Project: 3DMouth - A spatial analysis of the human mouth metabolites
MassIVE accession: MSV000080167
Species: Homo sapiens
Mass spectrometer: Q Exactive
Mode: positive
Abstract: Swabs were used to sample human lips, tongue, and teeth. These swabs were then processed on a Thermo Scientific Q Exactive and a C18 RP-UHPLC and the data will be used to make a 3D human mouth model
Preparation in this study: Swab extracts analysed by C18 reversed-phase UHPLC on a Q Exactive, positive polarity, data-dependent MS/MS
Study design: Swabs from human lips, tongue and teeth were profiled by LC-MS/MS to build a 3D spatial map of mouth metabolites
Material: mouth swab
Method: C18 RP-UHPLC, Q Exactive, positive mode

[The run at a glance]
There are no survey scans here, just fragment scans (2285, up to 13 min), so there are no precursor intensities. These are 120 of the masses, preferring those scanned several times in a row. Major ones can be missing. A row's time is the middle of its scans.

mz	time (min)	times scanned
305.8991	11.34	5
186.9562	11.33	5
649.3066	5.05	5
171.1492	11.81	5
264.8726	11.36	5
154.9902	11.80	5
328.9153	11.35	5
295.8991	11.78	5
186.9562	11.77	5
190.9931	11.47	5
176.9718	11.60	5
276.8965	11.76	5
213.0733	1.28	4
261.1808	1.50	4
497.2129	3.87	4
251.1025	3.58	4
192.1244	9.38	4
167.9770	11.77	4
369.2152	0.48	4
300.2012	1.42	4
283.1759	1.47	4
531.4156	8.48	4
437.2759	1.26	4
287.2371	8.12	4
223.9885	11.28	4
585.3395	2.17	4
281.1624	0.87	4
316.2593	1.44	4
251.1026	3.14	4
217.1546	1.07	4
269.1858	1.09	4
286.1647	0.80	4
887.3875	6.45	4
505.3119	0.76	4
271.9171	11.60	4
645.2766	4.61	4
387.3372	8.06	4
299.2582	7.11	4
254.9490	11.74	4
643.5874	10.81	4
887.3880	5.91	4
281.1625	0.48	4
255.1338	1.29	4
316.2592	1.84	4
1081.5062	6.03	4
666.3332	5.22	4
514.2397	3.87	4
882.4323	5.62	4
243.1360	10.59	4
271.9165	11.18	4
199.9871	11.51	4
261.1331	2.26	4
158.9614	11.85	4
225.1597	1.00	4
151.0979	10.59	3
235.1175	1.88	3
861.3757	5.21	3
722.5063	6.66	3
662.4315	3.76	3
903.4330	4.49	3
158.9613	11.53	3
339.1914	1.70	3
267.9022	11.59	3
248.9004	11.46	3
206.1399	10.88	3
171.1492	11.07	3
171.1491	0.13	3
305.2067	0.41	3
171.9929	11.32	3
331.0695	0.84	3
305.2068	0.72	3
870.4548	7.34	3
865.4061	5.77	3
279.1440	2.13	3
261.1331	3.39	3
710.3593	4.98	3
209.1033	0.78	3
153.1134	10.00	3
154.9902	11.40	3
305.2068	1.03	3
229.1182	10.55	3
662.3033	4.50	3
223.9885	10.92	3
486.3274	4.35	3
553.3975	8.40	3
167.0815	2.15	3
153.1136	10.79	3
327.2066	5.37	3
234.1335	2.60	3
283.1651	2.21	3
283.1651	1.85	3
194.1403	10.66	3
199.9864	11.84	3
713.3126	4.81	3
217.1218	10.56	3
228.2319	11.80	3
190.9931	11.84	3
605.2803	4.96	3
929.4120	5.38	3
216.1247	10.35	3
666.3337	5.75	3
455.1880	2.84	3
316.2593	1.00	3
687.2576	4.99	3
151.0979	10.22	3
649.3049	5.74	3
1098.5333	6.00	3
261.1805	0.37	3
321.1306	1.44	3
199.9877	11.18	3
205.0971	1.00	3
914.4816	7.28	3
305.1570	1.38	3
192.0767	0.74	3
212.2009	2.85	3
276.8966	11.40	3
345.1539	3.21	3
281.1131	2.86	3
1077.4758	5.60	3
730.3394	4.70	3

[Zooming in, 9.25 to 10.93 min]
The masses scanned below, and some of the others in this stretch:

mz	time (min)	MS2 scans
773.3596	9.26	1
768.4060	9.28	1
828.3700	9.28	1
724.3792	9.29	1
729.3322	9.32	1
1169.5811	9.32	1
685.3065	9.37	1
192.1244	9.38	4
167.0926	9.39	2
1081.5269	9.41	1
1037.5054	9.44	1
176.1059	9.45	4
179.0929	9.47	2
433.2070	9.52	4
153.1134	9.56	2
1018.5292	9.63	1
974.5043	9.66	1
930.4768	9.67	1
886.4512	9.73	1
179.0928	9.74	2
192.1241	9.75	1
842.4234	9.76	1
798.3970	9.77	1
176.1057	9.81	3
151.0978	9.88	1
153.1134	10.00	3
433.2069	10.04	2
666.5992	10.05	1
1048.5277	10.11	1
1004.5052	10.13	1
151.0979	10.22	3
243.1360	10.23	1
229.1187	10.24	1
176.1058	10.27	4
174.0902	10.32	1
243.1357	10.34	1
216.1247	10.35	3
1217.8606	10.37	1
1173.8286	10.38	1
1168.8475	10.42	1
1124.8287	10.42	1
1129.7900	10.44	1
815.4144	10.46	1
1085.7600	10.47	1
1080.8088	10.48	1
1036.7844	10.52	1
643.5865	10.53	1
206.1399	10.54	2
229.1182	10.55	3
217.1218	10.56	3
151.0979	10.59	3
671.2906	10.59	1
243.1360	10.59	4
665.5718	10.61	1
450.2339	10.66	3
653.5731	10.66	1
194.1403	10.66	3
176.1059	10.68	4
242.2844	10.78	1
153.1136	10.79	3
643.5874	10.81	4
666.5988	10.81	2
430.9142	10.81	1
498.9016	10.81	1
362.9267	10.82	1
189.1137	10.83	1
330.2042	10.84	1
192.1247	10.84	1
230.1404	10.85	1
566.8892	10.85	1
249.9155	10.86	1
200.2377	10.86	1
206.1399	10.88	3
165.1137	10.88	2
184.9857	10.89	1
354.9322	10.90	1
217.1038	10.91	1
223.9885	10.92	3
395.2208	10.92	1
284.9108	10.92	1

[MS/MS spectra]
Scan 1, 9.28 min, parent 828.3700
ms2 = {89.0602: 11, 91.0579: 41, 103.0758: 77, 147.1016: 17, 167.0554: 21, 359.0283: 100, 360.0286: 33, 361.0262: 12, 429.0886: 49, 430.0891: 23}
Fragments with one fitting formula: 103.0758 C5H11O2+, 89.0602 C4H9O2+. No formula scored well. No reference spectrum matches.

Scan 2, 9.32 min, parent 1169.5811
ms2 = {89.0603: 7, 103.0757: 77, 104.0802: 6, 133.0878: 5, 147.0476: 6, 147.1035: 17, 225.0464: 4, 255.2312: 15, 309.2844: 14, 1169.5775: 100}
Fragments with one fitting formula: 103.0757 C5H11O2+, 89.0603 C4H9O2+. No formula scored well. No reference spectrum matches.

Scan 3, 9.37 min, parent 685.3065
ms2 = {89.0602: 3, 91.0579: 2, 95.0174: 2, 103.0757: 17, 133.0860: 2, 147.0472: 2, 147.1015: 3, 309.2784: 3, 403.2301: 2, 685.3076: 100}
Fragments with one fitting formula: 103.0757 C5H11O2+, 89.0602 C4H9O2+. No formula scored well. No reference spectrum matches.

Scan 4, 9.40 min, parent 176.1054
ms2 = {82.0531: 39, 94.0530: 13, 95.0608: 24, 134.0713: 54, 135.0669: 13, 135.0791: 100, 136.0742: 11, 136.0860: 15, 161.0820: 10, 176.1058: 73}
Fragments with one fitting formula: 134.0713 C7H8N3+. No formula scored well. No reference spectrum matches.

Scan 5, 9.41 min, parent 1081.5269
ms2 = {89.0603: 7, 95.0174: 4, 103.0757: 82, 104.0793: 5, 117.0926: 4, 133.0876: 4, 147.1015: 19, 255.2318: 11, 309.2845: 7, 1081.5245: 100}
Fragments with one fitting formula: 103.0757 C5H11O2+, 89.0603 C4H9O2+. No formula scored well. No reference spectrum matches.

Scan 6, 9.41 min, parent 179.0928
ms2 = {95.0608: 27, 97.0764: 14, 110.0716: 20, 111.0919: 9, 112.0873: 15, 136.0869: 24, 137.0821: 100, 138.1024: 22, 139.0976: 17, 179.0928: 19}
C8H11N4O+; most likely C8H10N4O as [M+H]+. No structure assigned. Estimated probability 0.83.
Fragment ions:
  95.0608 C5H7N2+
  97.0764 C5H9N2+
  110.0716 C5H8N3+
  111.0919 C6H11N2+
  112.0873 C5H10N3+
  136.0869 C7H10N3+
  137.0821 C6H9N4+
  179.0928 C8H11N4O+ (precursor)

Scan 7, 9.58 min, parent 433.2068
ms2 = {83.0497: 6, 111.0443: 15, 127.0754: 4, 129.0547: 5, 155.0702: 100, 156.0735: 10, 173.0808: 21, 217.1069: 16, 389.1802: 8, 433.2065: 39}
[M+H]+ of C20H32O10; best candidate, uncertain: 1,4,7,14,17,20-hexaoxacyclohexacosane-8,13,21,26-tetrone, O=C1CCCCC(=O)OCCOCCOC(=O)CCCCC(=O)OCCOCCO1. Estimated probability 0.67. Class: Carboxylic acids and derivatives.
Fragment ions:
  83.0497 C5H7O+
  111.0443 C6H7O2+
  127.0754 C7H11O2+
  129.0547 C6H9O3+
  173.0808 C8H13O4+
  217.1069 C10H17O5+
  389.1802 C18H29O9+
  433.2065 C20H33O10+ (precursor)
Possible structures for C20H32O10 [M+H]+ (probability):
  1,4,7,14,17,20-hexaoxacyclohexacosane-8,13,21,26-tetrone, O=C1CCCCC(=O)OCCOCCOC(=O)CCCCC(=O)OCCOCCO1, p=0.67
  not listed, p=0.33

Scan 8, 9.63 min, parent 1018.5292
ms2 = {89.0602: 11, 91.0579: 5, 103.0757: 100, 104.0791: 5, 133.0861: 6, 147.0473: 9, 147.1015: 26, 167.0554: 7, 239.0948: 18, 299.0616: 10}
Fragments with one fitting formula: 103.0757 C5H11O2+, 89.0602 C4H9O2+. No formula scored well. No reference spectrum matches.

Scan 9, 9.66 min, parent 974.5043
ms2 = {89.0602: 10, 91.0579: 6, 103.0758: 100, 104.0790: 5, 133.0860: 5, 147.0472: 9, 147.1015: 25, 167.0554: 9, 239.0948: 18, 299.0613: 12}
Fragments with one fitting formula: 103.0758 C5H11O2+, 89.0602 C4H9O2+. No formula scored well. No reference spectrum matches.

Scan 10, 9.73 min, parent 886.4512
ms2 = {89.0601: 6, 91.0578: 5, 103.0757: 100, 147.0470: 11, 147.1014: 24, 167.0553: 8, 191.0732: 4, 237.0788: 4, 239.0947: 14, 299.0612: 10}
Fragments with one fitting formula: 103.0757 C5H11O2+, 89.0601 C4H9O2+. No formula scored well. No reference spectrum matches.

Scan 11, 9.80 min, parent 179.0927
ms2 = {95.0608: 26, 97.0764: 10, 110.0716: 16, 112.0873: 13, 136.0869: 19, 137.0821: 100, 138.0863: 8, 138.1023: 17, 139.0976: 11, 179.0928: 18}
C8H11N4O+; most likely C8H10N4O as [M+H]+. No structure assigned. Estimated probability 0.83.
Fragment ions:
  95.0608 C5H7N2+
  97.0764 C5H9N2+
  110.0716 C5H8N3+
  112.0873 C5H10N3+
  136.0869 C7H10N3+
  137.0821 C6H9N4+
  179.0928 C8H11N4O+ (precursor)

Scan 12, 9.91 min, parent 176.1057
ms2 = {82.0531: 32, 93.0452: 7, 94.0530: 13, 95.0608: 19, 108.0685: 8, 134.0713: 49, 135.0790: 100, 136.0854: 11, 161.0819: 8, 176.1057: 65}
Fragments with one fitting formula: 134.0713 C7H8N3+. No formula scored well. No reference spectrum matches.

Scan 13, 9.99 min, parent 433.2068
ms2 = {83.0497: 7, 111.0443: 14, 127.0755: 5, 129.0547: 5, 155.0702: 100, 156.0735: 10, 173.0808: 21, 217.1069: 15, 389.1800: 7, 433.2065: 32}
[M+H]+ of C20H32O10; best candidate, uncertain: 1,4,7,14,17,20-hexaoxacyclohexacosane-8,13,21,26-tetrone, O=C1CCCCC(=O)OCCOCCOC(=O)CCCCC(=O)OCCOCCO1. Estimated probability 0.67. Class: Carboxylic acids and derivatives.
Fragment ions:
  83.0497 C5H7O+
  111.0443 C6H7O2+
  127.0755 C7H11O2+
  129.0547 C6H9O3+
  173.0808 C8H13O4+
  217.1069 C10H17O5+
  389.1800 C18H29O9+
  433.2065 C20H33O10+ (precursor)
Possible structures for C20H32O10 [M+H]+ (probability):
  1,4,7,14,17,20-hexaoxacyclohexacosane-8,13,21,26-tetrone, O=C1CCCCC(=O)OCCOCCOC(=O)CCCCC(=O)OCCOCCO1, p=0.67
  not listed, p=0.33

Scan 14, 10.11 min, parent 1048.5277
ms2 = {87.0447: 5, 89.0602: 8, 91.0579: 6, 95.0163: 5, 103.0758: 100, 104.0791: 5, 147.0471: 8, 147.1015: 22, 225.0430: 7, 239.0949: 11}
Fragments with one fitting formula: 103.0758 C5H11O2+, 89.0602 C4H9O2+, 87.0447 C4H7O2+. No formula scored well. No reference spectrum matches.

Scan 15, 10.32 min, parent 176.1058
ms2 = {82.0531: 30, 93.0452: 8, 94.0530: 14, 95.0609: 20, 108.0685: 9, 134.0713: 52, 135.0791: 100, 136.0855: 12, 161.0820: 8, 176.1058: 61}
Fragments with one fitting formula: 134.0713 C7H8N3+. No formula scored well. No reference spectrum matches.

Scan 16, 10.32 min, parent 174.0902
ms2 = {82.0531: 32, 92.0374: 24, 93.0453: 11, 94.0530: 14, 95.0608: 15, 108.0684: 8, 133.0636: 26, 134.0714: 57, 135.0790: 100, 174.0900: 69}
Fragments with one fitting formula: 134.0714 C7H8N3+. No formula scored well. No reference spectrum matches.

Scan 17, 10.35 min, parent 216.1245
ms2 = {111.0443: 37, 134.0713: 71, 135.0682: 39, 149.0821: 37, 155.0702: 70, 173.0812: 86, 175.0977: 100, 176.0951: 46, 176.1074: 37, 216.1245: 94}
Ion formula C11H14N5+; adduct and structure open. This ion alone may not settle the call.

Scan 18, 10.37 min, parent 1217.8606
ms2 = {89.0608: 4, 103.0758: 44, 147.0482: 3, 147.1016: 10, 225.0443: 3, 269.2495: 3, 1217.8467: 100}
Fragments with one fitting formula: 103.0758 C5H11O2+, 89.0608 C4H9O2+. No formula scored well. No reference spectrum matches.

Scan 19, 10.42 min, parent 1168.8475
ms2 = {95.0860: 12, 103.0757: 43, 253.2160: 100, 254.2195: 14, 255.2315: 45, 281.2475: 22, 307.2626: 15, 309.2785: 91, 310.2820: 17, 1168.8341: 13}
Fragments with one fitting formula: 103.0757 C5H11O2+, 95.0860 C7H11+. No formula scored well. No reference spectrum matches.

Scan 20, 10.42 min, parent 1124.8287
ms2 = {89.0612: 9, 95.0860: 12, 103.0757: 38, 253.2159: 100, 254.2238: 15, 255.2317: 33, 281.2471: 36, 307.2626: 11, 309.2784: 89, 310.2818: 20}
Fragments with one fitting formula: 103.0757 C5H11O2+, 95.0860 C7H11+. No formula scored well. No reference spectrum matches.

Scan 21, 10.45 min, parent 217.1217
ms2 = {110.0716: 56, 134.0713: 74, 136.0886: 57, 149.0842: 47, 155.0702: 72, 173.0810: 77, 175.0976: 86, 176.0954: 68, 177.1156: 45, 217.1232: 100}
Fragments with one fitting formula: 110.0716 C5H8N3+. No formula scored well. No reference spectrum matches.

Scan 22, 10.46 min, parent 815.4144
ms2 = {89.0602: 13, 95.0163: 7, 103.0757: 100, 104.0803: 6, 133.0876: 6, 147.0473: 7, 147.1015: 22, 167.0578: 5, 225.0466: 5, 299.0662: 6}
Fragments with one fitting formula: 103.0757 C5H11O2+, 89.0602 C4H9O2+. No formula scored well. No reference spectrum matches.

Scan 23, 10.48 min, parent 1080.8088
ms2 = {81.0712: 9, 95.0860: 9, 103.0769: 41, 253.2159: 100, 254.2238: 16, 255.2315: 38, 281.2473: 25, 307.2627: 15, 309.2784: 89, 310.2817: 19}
Fragments with one fitting formula: 95.0860 C7H11+. No formula scored well. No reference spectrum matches.

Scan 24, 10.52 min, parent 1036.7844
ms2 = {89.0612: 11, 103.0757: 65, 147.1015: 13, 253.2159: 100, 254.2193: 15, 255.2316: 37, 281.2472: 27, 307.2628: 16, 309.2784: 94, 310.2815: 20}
Fragments with one fitting formula: 103.0757 C5H11O2+. No formula scored well. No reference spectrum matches.

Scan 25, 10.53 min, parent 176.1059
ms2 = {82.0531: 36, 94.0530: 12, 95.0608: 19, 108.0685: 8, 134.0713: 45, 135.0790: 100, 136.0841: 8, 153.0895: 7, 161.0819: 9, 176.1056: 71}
Fragments with one fitting formula: 134.0713 C7H8N3+. No formula scored well. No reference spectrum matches.

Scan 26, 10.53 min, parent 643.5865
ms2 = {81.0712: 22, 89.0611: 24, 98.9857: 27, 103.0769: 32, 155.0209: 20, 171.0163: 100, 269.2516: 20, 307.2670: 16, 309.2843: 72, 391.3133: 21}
No formula scored well. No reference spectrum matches.

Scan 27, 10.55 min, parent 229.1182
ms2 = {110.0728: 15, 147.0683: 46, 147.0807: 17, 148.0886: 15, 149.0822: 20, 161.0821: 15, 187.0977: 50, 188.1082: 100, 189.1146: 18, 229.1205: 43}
Ion formula probably C11H13N6+. The call may need more than this one scan. Some main peaks are unassigned, so the spectrum may be mixed.

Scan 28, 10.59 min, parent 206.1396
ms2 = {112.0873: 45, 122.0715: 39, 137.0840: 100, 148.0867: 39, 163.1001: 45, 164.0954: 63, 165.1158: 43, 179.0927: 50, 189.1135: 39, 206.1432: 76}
Neutral losses: NH3 to 189.1135. Fragments with one fitting formula: 148.0867 C8H10N3+, 122.0715 C6H8N3+. No formula scored well. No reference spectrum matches.

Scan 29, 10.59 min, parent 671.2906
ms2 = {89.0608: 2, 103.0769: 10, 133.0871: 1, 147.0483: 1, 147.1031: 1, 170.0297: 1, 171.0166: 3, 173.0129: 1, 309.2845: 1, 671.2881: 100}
Fragments with one fitting formula: 133.0871 C6H13O3+, 89.0608 C4H9O2+. No formula scored well. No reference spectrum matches.

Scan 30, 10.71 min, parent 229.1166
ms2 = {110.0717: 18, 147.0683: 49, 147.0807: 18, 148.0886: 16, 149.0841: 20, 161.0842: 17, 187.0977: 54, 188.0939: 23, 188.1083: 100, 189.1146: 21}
No formula scored well. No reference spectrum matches.

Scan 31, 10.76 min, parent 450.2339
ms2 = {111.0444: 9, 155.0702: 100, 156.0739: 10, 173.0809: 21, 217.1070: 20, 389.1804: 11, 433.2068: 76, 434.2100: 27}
Likely 1,4,7,14,17,20-hexaoxacyclohexacosane-8,13,21,26-tetrone, O=C1CCCCC(=O)OCCOCCOC(=O)CCCCC(=O)OCCOCCO1 (C20H32O10, [M+NH4]+). Estimated probability 0.74. Class: Carboxylic acids and derivatives.
Fragment ions:
  111.0444 C6H7O2+
  173.0809 C8H13O4+
  217.1070 C10H17O5+
  389.1804 C18H29O9+
  433.2068 C20H33O10+
Possible structures for C20H32O10 [M+NH4]+ (probability):
  1,4,7,14,17,20-hexaoxacyclohexacosane-8,13,21,26-tetrone, O=C1CCCCC(=O)OCCOCCOC(=O)CCCCC(=O)OCCOCCO1, p=0.74
  not listed, p=0.26

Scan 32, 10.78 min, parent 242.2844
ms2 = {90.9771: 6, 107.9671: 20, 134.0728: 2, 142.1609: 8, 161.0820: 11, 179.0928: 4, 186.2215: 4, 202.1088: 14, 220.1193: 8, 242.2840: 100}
Ion formula probably C16H36N+.

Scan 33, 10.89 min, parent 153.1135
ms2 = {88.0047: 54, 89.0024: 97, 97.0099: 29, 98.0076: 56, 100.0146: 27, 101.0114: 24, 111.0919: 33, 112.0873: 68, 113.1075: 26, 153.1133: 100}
Ion formula probably C7H13N4+. Some main peaks are unassigned, so the spectrum may be mixed.

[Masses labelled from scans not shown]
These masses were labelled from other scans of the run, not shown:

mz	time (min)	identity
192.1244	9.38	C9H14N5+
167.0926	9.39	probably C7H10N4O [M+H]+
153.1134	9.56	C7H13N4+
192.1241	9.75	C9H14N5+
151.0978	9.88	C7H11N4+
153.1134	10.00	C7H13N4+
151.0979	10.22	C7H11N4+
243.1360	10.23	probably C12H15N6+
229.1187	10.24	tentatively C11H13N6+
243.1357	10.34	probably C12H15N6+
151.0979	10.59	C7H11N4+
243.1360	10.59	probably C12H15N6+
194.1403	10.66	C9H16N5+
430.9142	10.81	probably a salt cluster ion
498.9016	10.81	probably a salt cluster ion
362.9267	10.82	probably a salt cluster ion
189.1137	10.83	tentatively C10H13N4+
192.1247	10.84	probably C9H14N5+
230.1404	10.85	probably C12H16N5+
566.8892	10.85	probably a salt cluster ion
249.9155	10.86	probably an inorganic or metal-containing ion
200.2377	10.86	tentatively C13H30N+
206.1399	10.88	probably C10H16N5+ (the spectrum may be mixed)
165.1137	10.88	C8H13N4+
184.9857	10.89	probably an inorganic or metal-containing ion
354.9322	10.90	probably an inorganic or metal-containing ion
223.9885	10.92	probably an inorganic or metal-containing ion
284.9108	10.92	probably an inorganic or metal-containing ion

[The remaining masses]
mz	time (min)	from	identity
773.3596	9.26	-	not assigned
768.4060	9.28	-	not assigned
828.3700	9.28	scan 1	not assigned
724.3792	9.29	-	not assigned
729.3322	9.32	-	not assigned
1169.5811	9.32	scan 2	not assigned
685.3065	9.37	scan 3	not assigned
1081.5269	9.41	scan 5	not assigned
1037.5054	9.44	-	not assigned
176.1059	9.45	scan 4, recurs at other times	not assigned (perhaps background, or a peak's tail)
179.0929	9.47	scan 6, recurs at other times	probably C8H10N4O [M+H]+ (perhaps background, or a peak's tail)
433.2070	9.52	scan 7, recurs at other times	tentatively 1,4,7,14,17,20-hexaoxacyclohexacosane-8,13,21,26-tetrone, C20H32O10 [M+H]+, usually a lab contaminant (perhaps background, or a peak's tail)
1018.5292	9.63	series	likely a PEG-type polymer or detergent, one of a series with steps of C2H4O
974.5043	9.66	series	likely a PEG-type polymer or detergent, one of a series with steps of C2H4O
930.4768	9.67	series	likely a PEG-type polymer or detergent, one of a series with steps of C2H4O
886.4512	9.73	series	likely a PEG-type polymer or detergent, one of a series with steps of C2H4O
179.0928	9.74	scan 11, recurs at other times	probably C8H10N4O [M+H]+ (perhaps background, or a peak's tail)
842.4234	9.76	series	likely a PEG-type polymer or detergent, one of a series with steps of C2H4O
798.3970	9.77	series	likely a PEG-type polymer or detergent, one of a series with steps of C2H4O
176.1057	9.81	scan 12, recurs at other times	not assigned (perhaps background, or a peak's tail)
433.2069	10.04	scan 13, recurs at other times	tentatively 1,4,7,14,17,20-hexaoxacyclohexacosane-8,13,21,26-tetrone, C20H32O10 [M+H]+, usually a lab contaminant (perhaps background, or a peak's tail)
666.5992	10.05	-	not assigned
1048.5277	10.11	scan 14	not assigned
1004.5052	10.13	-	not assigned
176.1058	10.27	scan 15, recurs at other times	not assigned (perhaps background, or a peak's tail)
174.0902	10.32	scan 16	not assigned
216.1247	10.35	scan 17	probably C11H14N5+
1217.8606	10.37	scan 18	not assigned
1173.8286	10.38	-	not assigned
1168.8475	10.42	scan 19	not assigned
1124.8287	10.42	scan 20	not assigned
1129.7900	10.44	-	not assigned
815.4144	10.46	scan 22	not assigned
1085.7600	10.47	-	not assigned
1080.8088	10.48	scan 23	not assigned
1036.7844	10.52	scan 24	not assigned
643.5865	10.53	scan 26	not assigned
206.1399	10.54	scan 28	not assigned
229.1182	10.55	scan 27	tentatively C11H13N6+ (the spectrum may be mixed)
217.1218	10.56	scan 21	not assigned
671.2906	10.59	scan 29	not assigned
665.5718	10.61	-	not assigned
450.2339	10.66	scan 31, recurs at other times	likely 1,4,7,14,17,20-hexaoxacyclohexacosane-8,13,21,26-tetrone, C20H32O10 [M+NH4]+, usually a lab contaminant (perhaps background, or a peak's tail)
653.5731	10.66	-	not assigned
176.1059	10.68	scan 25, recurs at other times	not assigned (perhaps background, or a peak's tail)
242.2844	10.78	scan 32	tentatively C16H36N+
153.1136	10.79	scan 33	tentatively C7H13N4+ (the spectrum may be mixed)
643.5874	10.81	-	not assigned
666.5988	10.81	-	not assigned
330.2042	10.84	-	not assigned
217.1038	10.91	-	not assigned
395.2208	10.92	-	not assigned